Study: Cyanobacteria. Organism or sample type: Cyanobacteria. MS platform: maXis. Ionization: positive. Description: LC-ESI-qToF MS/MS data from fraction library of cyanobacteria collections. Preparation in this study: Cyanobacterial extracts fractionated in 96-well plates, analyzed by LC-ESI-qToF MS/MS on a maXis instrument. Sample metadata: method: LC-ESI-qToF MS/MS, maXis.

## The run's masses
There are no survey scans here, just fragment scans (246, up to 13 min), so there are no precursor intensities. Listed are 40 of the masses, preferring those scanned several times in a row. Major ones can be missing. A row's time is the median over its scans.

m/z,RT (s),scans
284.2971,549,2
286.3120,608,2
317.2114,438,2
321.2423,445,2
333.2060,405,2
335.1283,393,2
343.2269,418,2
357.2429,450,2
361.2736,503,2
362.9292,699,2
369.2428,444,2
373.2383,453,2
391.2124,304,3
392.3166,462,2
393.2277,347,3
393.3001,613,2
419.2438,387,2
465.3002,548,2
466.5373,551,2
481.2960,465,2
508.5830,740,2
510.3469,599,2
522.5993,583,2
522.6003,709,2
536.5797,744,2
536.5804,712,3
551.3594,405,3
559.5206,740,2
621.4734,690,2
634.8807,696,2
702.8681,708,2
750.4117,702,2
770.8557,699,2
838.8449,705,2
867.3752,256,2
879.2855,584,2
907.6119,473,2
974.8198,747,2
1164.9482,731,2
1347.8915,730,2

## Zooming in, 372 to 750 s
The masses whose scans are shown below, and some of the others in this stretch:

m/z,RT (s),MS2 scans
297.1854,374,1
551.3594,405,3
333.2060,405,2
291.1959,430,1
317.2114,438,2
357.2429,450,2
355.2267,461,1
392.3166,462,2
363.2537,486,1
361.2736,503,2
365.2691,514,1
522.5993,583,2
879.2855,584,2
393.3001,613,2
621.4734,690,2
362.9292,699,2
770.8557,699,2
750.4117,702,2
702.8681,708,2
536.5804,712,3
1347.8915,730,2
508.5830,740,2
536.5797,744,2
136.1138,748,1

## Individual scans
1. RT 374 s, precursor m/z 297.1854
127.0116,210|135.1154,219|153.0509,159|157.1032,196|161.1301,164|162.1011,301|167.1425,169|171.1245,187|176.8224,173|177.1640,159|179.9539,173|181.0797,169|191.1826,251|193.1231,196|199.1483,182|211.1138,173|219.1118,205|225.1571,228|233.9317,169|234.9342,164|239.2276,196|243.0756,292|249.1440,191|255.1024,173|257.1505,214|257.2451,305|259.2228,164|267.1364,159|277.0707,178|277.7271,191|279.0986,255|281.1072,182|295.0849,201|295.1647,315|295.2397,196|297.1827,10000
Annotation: Best ion formula, uncertain: C18H26NaO2+. This ion alone may not settle the call.

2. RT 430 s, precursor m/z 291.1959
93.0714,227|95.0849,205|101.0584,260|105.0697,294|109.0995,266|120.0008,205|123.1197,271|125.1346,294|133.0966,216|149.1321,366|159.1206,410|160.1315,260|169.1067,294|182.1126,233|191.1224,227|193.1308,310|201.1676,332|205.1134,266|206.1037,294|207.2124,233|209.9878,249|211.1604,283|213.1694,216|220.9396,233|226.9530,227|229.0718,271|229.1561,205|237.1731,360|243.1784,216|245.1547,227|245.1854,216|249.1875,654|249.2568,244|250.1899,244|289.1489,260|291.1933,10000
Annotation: Best ion formula, uncertain: C18H27O3+.

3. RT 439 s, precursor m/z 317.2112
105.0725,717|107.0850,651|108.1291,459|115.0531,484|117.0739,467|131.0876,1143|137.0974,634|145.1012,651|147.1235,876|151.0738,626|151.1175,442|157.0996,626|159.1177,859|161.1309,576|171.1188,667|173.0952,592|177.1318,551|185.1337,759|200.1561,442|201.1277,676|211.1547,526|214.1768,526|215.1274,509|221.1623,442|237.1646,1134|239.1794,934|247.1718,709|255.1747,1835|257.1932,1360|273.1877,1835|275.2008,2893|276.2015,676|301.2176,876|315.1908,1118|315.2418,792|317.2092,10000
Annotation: Composition C20H29O3+; not identified further.
Structure candidates for C20H28O3 [M+H]+, most likely first: 17beta-Hydroxyestr-5(10)-en-3-one acetate, CC(=O)OC1CCC2C3CCC4=C(CCC(=O)C4)C3CCC12C (0.20); CC12CCC3C4CCC5(C=C4CCC3C1CCC2=O)OCCO5 (0.08); Nandrolone acetate, CC(=O)OC1CCC2C3CCC4=CC(=O)CCC4C3CCC12C (0.08); not listed (0.64)
Peaks: 107.0850 C8H11+; 115.0531 C9H7+; 137.0974 C9H13O+; 145.1012 C11H13+; 151.0738 C9H11O2+; 157.0996 C12H13+; 159.1177 C12H15+; 161.1309 C12H17+; 173.0952 C12H13O+; 185.1337 C14H17+; 201.1277 C14H17O+; 237.1646 C18H21+; 239.1794 C18H23+ (loss of C2H6O3); 247.1718 C16H23O2+ (loss of C4H6O); 255.1747 C18H23O+ (loss of C2H6O2); 273.1877 C18H25O2+ (loss of C2H4O); 275.2008 C18H27O2+ (loss of C2H2O); 317.2092 precursor

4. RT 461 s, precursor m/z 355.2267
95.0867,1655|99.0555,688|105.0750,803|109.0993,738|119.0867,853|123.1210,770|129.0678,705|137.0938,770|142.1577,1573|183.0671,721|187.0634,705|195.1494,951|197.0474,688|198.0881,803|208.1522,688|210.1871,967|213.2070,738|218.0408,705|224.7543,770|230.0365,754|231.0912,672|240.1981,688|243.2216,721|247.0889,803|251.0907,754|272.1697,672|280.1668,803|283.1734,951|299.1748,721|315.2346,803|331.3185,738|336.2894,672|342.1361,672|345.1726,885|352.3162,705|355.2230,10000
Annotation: Best ion formula, uncertain: C23H31O3+.

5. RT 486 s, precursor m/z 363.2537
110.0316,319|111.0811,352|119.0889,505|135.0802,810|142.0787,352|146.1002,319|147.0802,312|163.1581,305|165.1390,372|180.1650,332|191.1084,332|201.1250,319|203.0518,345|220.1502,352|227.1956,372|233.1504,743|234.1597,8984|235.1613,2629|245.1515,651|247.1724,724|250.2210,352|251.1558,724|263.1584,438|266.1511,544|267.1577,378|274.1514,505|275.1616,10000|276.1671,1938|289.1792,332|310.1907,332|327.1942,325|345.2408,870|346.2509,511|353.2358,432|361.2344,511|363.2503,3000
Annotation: C20H36NaO4+; most likely C20H36O4 as [M+Na]+. No structure assigned.
Peaks: 135.0802 C9H11O+; 233.1504 C13H22NaO2+; 245.1515 C14H22NaO2+; 275.1616 C15H24NaO3+ (loss of C5H12O); 345.2408 C20H34NaO3+ (loss of H2O); 363.2503 precursor

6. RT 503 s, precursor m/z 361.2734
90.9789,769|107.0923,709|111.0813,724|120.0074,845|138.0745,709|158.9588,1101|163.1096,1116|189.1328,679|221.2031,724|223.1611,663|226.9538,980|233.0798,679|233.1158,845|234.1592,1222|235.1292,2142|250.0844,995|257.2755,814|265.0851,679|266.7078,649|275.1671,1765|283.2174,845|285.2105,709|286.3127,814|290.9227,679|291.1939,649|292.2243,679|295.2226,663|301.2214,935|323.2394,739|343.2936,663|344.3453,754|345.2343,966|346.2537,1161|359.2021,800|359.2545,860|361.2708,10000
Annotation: Best ion formula, uncertain: C21H38NaO3+. This ion alone may not settle the call.

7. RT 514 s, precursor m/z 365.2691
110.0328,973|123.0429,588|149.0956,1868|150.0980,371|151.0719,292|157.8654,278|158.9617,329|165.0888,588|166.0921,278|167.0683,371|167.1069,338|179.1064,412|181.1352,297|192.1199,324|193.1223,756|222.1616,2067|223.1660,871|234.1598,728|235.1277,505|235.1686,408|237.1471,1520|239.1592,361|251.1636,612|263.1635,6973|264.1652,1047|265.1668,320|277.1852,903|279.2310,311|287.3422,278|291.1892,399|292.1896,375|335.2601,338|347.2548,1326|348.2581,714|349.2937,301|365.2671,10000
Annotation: Best ion formula, uncertain: C20H38NaO4+.
Peaks: 149.0956 C10H13O+; 151.0719 C7H12NaO2+; 165.0888 C8H14NaO2+; 167.1069 C10H15O2+; 179.1064 C11H15O2+; 193.1223 C12H17O2+; 235.1277 C12H20NaO3+; 235.1686 C13H24NaO2+; 237.1471 C12H22NaO3+; 239.1592 C12H24NaO3+; 251.1636 C13H24NaO3+; 263.1635 C14H24NaO3+; 347.2548 C20H36NaO3+ (loss of H2O); 365.2671 precursor

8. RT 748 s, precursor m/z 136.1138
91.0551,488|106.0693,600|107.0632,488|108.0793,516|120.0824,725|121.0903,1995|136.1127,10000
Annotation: Composition C9H14N+; not identified further. Likely class: Pyridines and derivatives.
Peaks: 91.0551 C7H7+ (loss of C2H7N); 108.0793 C7H10N+ (loss of C2H4); 120.0824 C8H10N+ (loss of CH4); 136.1127 precursor

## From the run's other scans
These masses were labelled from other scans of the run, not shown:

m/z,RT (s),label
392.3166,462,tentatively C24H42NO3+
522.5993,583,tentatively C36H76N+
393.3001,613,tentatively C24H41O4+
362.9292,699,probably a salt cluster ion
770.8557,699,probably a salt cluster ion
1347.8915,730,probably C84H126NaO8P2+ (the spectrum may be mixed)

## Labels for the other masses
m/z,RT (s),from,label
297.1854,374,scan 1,tentatively C18H26NaO2+
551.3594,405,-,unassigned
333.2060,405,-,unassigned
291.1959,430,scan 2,tentatively C18H27O3+
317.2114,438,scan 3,C20H29O3+
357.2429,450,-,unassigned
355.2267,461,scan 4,tentatively C23H31O3+
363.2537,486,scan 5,probably C20H36O4 [M+Na]+
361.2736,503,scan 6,tentatively C21H38NaO3+
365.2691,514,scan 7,tentatively C20H38NaO4+
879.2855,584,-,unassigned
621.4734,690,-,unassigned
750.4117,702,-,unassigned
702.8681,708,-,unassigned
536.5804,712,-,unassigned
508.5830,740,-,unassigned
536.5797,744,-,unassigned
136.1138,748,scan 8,C9H14N+